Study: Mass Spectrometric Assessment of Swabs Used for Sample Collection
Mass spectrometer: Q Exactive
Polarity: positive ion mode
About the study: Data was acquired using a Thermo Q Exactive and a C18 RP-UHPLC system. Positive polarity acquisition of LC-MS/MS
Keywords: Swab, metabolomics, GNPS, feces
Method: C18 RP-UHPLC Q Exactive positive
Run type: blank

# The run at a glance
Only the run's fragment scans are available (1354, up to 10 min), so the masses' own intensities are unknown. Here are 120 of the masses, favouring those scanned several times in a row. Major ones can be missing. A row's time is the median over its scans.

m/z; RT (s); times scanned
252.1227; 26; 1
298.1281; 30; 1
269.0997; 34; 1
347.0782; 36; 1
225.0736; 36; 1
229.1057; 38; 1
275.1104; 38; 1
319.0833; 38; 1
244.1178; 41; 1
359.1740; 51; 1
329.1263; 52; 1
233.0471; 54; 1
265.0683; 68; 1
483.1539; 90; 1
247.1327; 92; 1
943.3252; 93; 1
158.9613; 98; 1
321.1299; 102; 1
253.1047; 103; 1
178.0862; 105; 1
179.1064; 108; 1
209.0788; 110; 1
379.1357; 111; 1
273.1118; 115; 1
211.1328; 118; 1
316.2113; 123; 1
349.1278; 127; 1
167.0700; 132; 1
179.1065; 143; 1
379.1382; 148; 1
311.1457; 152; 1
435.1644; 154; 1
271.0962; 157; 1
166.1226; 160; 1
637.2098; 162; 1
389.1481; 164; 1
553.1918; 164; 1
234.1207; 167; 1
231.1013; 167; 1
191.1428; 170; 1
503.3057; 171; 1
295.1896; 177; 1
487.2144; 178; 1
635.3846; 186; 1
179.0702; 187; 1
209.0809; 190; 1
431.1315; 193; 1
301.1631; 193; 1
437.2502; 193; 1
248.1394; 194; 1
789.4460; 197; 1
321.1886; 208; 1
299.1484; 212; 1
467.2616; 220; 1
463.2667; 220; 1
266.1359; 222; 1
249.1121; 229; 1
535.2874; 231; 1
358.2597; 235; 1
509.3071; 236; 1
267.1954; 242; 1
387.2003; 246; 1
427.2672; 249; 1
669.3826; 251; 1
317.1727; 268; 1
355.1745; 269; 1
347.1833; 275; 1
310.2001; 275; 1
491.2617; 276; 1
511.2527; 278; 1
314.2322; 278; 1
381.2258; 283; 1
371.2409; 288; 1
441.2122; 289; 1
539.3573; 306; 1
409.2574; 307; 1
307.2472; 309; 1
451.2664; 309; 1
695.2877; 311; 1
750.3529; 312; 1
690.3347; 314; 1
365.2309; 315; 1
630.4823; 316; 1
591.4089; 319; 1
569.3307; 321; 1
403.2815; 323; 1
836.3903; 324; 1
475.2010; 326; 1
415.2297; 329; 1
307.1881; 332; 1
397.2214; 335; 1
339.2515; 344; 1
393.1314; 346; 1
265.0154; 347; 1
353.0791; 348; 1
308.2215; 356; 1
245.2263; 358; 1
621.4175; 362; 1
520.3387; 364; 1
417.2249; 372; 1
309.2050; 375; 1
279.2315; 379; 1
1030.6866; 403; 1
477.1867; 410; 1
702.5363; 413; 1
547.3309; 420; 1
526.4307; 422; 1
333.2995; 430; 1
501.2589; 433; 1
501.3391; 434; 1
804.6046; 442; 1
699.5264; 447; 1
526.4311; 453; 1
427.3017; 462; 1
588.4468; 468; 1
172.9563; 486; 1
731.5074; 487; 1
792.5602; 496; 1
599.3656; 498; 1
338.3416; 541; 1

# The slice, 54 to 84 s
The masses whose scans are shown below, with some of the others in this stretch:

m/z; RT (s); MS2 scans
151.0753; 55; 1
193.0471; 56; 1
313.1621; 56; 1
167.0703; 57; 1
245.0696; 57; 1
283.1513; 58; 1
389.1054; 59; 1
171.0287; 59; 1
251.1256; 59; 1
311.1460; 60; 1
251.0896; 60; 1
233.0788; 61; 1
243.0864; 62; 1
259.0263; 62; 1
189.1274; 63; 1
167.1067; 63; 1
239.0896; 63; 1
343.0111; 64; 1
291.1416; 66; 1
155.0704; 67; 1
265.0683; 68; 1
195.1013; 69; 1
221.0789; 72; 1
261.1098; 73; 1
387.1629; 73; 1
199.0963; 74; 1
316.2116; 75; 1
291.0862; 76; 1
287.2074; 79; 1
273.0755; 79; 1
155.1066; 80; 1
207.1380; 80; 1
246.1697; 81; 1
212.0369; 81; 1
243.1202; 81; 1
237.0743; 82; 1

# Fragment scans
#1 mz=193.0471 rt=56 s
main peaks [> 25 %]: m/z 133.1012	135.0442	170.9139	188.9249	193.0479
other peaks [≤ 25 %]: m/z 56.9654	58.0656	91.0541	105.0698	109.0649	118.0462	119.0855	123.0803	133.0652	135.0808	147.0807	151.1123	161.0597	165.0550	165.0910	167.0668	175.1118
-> Best ion formula, uncertain: C8H10NaO4+. Some main peaks are unassigned, so the spectrum may be mixed.

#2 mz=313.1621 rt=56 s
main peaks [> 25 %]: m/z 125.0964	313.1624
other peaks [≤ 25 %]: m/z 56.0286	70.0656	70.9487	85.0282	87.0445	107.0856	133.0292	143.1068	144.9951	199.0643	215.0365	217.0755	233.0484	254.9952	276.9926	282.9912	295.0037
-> Best ion formula, uncertain: C14H26NaO6+. The call may need more than this one scan. Confidence 0.68.
Peak assignments:
85.0282 C4H5O2+
87.0445 C4H7O2+
107.0856 C8H11+
125.0964 C8H13O+ loss of C6H13NaO5
133.0292 C8H5O2+
143.1068 C8H15O2+ loss of C6H11NaO4
313.1624 C14H26NaO6+ precursor

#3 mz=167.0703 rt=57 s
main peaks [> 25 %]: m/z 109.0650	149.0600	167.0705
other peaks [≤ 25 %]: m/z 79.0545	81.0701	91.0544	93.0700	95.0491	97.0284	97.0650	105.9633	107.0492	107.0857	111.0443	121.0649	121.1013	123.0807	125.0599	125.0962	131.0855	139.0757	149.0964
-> Ion formula C9H11O3+; adduct and structure open. Confidence 1.00.
Peak assignments:
79.0545 C6H7+ loss of C3H4O3
81.0701 C6H9+ loss of C3H2O3
91.0544 C7H7+ loss of C2H4O3
93.0700 C7H9+ loss of C2H2O3
95.0491 C6H7O+ loss of C3H4O2
97.0284 C5H5O2+ loss of C4H6O
97.0650 C6H9O+ loss of C3H2O2
107.0492 C7H7O+ loss of C2H4O2
109.0650 C7H9O+ loss of C2H2O2
111.0443 C6H7O2+ loss of C3H4O
121.0649 C8H9O+ loss of CH2O2
123.0807 C8H11O+ loss of CO2
125.0599 C7H9O2+ loss of C2H2O
139.0757 C8H11O2+ loss of CO
149.0600 C9H9O2+ loss of H2O
167.0705 C9H11O3+ precursor

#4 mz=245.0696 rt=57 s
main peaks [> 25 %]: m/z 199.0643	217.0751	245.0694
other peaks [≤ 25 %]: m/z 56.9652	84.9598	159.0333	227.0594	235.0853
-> Likely metal adduct ion. Confidence 0.85.

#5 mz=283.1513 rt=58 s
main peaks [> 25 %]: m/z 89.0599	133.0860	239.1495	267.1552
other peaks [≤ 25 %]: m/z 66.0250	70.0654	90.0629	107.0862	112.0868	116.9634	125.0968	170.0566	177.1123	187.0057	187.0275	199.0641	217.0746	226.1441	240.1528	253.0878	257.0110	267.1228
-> Small ions: 133.0860 C6H13O3+, 125.0968 C8H13O+, 112.0868 C5H10N3+, 107.0862 C8H11+, 89.0599 C4H9O2+, 70.0654 C4H8N+. Often a marker: 133.0860 (polyethylene glycol unit), 89.0599 (polyethylene glycol unit), 70.0654 (proline immonium); isomers are possible. Ranked ion formulas (unconfirmed): C11H19N6O3+, score 0.14.

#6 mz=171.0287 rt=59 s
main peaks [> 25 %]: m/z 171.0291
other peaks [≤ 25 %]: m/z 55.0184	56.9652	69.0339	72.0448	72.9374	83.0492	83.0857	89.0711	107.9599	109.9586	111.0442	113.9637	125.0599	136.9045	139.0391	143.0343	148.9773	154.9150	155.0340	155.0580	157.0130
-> Likely formula C7H6O5 ([M+H]+, ion C7H7O5+).

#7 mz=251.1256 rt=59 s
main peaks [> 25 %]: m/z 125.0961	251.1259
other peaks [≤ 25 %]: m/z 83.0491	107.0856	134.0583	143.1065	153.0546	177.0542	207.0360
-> Best ion formula, uncertain: C12H20NaO4+. This scan alone may not settle the call. Confidence 0.77.
Peak assignments:
83.0491 C5H7O+ loss of C7H13NaO3
107.0856 C8H11+ loss of C4H9NaO4
125.0961 C8H13O+ loss of C4H7NaO3
143.1065 C8H15O2+ loss of C4H5NaO2
153.0546 C8H9O3+
251.1259 C12H20NaO4+ precursor

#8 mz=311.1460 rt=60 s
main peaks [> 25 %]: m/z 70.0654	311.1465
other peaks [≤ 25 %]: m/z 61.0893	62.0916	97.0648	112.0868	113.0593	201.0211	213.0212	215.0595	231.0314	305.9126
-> Small ions: 112.0868 C5H10N3+, 97.0648 C6H9O+, 70.0654 C4H8N+. Often a marker: 70.0654 (proline immonium); isomers are possible.

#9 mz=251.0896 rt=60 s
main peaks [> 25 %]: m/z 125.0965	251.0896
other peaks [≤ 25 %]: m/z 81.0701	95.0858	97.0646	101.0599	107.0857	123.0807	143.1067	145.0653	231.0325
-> Small ions: 143.1067 C8H15O2+, 125.0965 C8H13O+, 123.0807 C8H11O+, 107.0857 C8H11+, 101.0599 C5H9O2+, 97.0646 C6H9O+, 95.0858 C7H11+, 81.0701 C6H9+.

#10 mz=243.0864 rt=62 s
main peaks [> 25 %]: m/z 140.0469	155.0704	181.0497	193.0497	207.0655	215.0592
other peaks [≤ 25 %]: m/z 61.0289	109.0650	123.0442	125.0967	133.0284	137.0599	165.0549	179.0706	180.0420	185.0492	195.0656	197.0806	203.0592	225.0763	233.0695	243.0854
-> Likely formula C11H14O6 ([M+H]+, ion C11H15O6+). Confidence 0.99. Likely class: Organooxygen compounds.
Peak assignments:
61.0289 C2H5O2+ loss of C9H10O4
109.0650 C7H9O+ loss of C4H6O5
123.0442 C7H7O2+ loss of C4H8O4
125.0967 C8H13O+ loss of C3H2O5
133.0284 C8H5O2+
137.0599 C8H9O2+ loss of C3H6O4
140.0469 C7H8O3+•
155.0704 C8H11O3+ loss of C3H4O3
165.0549 C9H9O3+ loss of C2H6O3
179.0706 C10H11O3+ loss of CH2O2 + H2O
180.0420 C9H8O4+•
181.0497 C9H9O4+ loss of C2H6O2
193.0497 C10H9O4+
195.0656 C10H11O4+ loss of CH4O2
197.0806 C10H13O4+ loss of CH2O2
207.0655 C11H11O4+ loss of 2 H2O
225.0763 C11H13O5+ loss of H2O
243.0854 C11H15O6+ precursor
Possible structures for C11H14O6 [M+H]+ (probability):
2,3-dihydroxy-1-(4-hydroxy-3,5-dimethoxyphenyl)propan-1-one, COc1cc(C(=O)C(O)CO)cc(OC)c1O 0.48
methyl 2-hydroxy-2-(4-hydroxy-3,5-dimethoxyphenyl)acetate, COC(=O)C(O)c1cc(OC)c(O)c(OC)c1 0.04
other 0.48

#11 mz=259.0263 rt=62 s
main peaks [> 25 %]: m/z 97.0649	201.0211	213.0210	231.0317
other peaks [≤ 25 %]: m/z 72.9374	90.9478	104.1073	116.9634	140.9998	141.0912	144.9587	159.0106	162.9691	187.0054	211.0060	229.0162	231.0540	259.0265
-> Reads as iron adduct ion (FeC9H15O5+). Confidence 0.85.

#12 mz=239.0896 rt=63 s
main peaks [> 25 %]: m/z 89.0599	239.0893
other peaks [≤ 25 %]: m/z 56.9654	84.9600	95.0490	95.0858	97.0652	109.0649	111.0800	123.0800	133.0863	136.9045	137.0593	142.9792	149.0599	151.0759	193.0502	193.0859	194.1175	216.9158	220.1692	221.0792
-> Precursor loses H2O to 221.0792. Small ions: 133.0863 C6H13O3+, 109.0649 C7H9O+, 97.0652 C6H9O+, 95.0858 C7H11+, 95.0490 C6H7O+, 89.0599 C4H9O2+. Often a marker: 133.0863 (polyethylene glycol unit), 89.0599 (polyethylene glycol unit); isomers are possible.

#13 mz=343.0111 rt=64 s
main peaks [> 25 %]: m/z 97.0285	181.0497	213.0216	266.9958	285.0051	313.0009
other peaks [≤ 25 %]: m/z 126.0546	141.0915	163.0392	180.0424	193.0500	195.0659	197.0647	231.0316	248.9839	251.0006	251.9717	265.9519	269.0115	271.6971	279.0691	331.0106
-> Precursor loses CH2O to 313.0009. Small ions: 141.0915 C8H13O2+, 97.0285 C5H5O2+. Ranked ion formulas (unconfirmed): C13H14Cl2NaO5+, score 0.09.

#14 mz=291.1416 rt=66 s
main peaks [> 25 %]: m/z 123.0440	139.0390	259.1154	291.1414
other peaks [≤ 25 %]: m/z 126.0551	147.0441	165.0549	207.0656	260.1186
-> Precursor loses CH4O to 259.1154. Small ions: 126.0551 C6H8NO2+, 123.0440 C7H7O2+. Ranked ion formulas (unconfirmed): C11H24NaO7+, score 0.25.

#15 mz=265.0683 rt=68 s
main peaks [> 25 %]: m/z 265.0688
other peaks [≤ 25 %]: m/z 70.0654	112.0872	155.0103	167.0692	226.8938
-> Small ions: 112.0872 C5H10N3+, 70.0654 C4H8N+. Often a marker: 70.0654 (proline immonium); isomers are possible.

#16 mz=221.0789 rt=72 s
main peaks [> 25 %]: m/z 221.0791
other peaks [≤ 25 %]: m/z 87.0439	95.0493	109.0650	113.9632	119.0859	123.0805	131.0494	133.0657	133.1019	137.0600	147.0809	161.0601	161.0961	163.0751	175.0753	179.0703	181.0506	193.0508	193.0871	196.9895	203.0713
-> Likely formula C10H14O4 ([M+Na]+, ion C10H14NaO4+). Another ion of the same compound would help confirm this. Confidence 0.79.
Peak assignments:
87.0439 C4H7O2+ loss of C6H7NaO2
95.0493 C6H7O+ loss of C4H7NaO3
109.0650 C7H9O+ loss of C3H5NaO3
119.0859 C9H11+ loss of CH3NaO4
123.0805 C8H11O+ loss of C2H3NaO3
131.0494 C9H7O+
133.0657 C9H9O+
137.0600 C8H9O2+ loss of C2H5NaO2
147.0809 C10H11O+
161.0601 C10H9O2+
163.0751 C10H11O2+
179.0703 C10H11O3+
221.0791 C10H14NaO4+ precursor

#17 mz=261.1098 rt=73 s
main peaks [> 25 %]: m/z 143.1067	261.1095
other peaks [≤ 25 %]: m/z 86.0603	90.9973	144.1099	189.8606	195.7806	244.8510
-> Small ions: 143.1067 C8H15O2+, 86.0603 C4H8NO+.

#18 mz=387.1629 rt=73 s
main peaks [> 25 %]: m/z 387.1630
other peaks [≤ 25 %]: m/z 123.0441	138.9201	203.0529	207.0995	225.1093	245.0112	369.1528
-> Likely formula C16H28O9 ([M+Na]+, ion C16H28NaO9+). Confidence 0.98.
Peak assignments:
123.0441 C7H7O2+
203.0529 C6H12NaO6+ loss of C10H16O3
207.0995 C10H16NaO3+ loss of C6H12O6
225.1093 C10H18NaO4+ loss of C6H10O5
369.1528 C16H26NaO8+ loss of H2O
387.1630 C16H28NaO9+ precursor

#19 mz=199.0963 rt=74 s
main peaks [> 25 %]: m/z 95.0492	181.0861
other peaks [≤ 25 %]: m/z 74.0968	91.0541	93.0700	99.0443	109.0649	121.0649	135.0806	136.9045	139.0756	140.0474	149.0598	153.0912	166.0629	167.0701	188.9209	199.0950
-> Comes out with scan 16, and together they fit one molecule, C10H14O4, as [M+Na]+ there and [M+H]+ here. That would make the ion C10H15O4+.
Peak assignments:
91.0541 C7H7+ loss of C3H8O4
93.0700 C7H9+ loss of C3H6O4
95.0492 C6H7O+ loss of C4H8O3
99.0443 C5H7O2+ loss of C5H8O2
109.0649 C7H9O+ loss of C3H6O3
121.0649 C8H9O+ loss of C2H6O3
135.0806 C9H11O+ loss of CH2O2 + H2O
139.0756 C8H11O2+ loss of C2H4O2
149.0598 C9H9O2+
153.0912 C9H13O2+ loss of CH2O2
166.0629 C9H10O3+•
167.0701 C9H11O3+ loss of CH4O
181.0861 C10H13O3+ loss of H2O
199.0950 C10H15O4+ precursor

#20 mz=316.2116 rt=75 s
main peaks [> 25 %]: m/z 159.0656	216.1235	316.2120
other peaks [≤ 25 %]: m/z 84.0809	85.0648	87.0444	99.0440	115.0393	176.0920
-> Tentatively COC(=O)CCC(=O)OCCN1C(C)(C)CC(O)CC1(C)C (C16H29NO5, [M+H]+). Confidence 0.65.
Peak assignments:
84.0809 C5H10N+
85.0648 C5H9O+
87.0444 C4H7O2+
99.0440 C5H7O2+
115.0393 C5H7O3+
159.0656 C7H11O4+ loss of C9H19NO
176.0920 C7H14NO4+ loss of C9H16O
216.1235 C10H18NO4+ loss of C6H12O
316.2120 C16H30NO5+ precursor
Possible structures for C16H29NO5 [M+H]+ (probability):
COC(=O)CCC(=O)OCCN1C(C)(C)CC(O)CC1(C)C 0.65
C=C(CC(=O)OC)OOCCN1C(C)(C)CC(O)CC1(C)C 0.06
COC(=O)CCC(=O)OCCN1C(C)(C)CCC(O)C1(C)C 0.03
other 0.26

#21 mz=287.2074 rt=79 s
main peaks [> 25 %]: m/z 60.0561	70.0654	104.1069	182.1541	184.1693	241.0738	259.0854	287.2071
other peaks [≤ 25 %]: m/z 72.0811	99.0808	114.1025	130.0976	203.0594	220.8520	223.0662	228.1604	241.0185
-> Likely formula C13H26N4O3 ([M+H]+, ion C13H27N4O3+). Confidence 0.75. Likely class: Carboxylic acids and derivatives.
Peak assignments:
70.0654 C4H8N+
72.0811 C4H10N+
99.0808 C6H11O+ loss of C7H16N4O2
104.1069 C5H14NO+ loss of C8H13N3O2
114.1025 C5H12N3+ loss of C8H15NO3
130.0976 C5H12N3O+ loss of C8H15NO2
182.1541 C11H20NO+ loss of C2H7N3O2
184.1693 C11H22NO+ loss of C2H5N3O2
228.1604 C12H22NO3+ loss of CH5N3
287.2071 C13H27N4O3+ precursor

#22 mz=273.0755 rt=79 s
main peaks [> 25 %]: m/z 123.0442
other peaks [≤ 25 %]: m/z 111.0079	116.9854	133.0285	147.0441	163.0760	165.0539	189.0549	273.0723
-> Ion formula C15H13O5+; adduct and structure open. Confidence 1.00.
Peak assignments:
111.0079 C5H3O3+ loss of C10H10O2
123.0442 C7H7O2+ loss of C8H6O3
133.0285 C8H5O2+ loss of C7H8O3
147.0441 C9H7O2+ loss of C6H6O3
165.0539 C9H9O3+ loss of C6H4O2
189.0549 C11H9O3+ loss of C4H4O2

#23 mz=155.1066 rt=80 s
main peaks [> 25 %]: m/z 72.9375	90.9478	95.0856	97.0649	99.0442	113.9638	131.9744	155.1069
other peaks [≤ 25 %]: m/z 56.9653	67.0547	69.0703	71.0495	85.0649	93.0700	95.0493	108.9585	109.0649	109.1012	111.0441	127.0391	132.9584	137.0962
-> Likely formula C9H14O2 ([M+H]+, ion C9H15O2+). Confidence 0.86.
Peak assignments:
67.0547 C5H7+ loss of C4H8O2
69.0703 C5H9+ loss of C4H6O2
71.0495 C4H7O+ loss of C5H8O
85.0649 C5H9O+ loss of C4H6O
93.0700 C7H9+ loss of C2H6O2
95.0493 C6H7O+ loss of C3H8O
95.0856 C7H11+ loss of C2H4O2
97.0649 C6H9O+ loss of C3H6O
99.0442 C5H7O2+ loss of C4H8
109.0649 C7H9O+ loss of C2H6O
109.1012 C8H13+ loss of CH2O2
111.0441 C6H7O2+ loss of C3H8
137.0962 C9H13O+ loss of H2O
155.1069 C9H15O2+ precursor

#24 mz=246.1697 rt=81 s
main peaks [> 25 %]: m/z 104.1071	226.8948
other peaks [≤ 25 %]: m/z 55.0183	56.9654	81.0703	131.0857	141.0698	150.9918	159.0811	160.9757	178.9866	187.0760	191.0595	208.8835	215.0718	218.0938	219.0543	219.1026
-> Ion formula C12H24NO4+; adduct and structure open.

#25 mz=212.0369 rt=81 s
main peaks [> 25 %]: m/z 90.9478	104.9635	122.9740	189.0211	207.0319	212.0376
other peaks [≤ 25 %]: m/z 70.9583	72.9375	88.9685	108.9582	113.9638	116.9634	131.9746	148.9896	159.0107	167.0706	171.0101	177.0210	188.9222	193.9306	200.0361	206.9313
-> Reads as iron adduct ion (FeC8H14NO2+). Confidence 0.92.

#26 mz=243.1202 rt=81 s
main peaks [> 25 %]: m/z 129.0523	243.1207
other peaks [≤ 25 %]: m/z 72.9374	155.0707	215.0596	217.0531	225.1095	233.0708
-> Likely formula C10H20O5 ([M+Na]+, ion C10H20NaO5+). Confidence 0.97.
Peak assignments:
129.0523 C4H10NaO3+ loss of C6H10O2
155.0707 C8H11O3+
225.1095 C10H18NaO4+ loss of H2O
243.1207 C10H20NaO5+ precursor

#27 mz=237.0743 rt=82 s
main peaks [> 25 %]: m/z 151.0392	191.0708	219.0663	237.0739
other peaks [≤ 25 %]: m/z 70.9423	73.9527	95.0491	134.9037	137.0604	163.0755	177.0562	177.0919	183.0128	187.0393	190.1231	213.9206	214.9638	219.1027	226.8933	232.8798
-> Small ions: 137.0604 C8H9O2+, 95.0491 C6H7O+.

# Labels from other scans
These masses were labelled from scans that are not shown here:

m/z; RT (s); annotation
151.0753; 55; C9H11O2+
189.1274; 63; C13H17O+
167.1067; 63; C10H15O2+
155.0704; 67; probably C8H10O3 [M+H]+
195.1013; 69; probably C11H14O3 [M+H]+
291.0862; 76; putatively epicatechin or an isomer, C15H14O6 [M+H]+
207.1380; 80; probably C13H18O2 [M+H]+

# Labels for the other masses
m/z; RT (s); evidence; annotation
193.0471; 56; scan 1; tentatively C8H10NaO4+ (the spectrum may be mixed)
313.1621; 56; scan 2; tentatively C14H26NaO6+
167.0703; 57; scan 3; C9H11O3+
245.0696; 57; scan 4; probably a metal adduct ion
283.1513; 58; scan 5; unknown
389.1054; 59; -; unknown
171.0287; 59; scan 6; probably C7H6O5 [M+H]+
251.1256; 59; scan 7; tentatively C12H20NaO4+
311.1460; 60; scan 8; unknown
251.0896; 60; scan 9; unknown
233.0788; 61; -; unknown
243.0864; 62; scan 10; probably C11H14O6 [M+H]+
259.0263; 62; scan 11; probably an iron adduct ion
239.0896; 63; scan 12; unknown
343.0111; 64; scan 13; unknown
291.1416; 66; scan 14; unknown
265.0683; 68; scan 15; unknown
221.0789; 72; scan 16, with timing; probably [M+Na]+ of the molecule that gives 199.0963 (C10H14O4)
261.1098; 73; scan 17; unknown
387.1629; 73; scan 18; probably C16H28O9 [M+Na]+
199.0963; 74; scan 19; probably C10H14O4 [M+H]+
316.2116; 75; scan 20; tentatively COC(=O)CCC(=O)OCCN1C(C)(C)CC(O)CC1(C)C, C16H29NO5 [M+H]+, usually a lab contaminant
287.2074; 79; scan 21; probably C13H26N4O3 [M+H]+
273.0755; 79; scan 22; C15H13O5+
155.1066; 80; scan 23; probably C9H14O2 [M+H]+
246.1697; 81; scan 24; probably C12H24NO4+
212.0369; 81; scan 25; probably an iron adduct ion
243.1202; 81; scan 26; probably C10H20O5 [M+Na]+
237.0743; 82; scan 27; unknown

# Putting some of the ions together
- At 74 s, 2 masses probably come from one molecule, C10H14O4: 199.0963 [M+H]+ and 221.0789 [M+Na]+.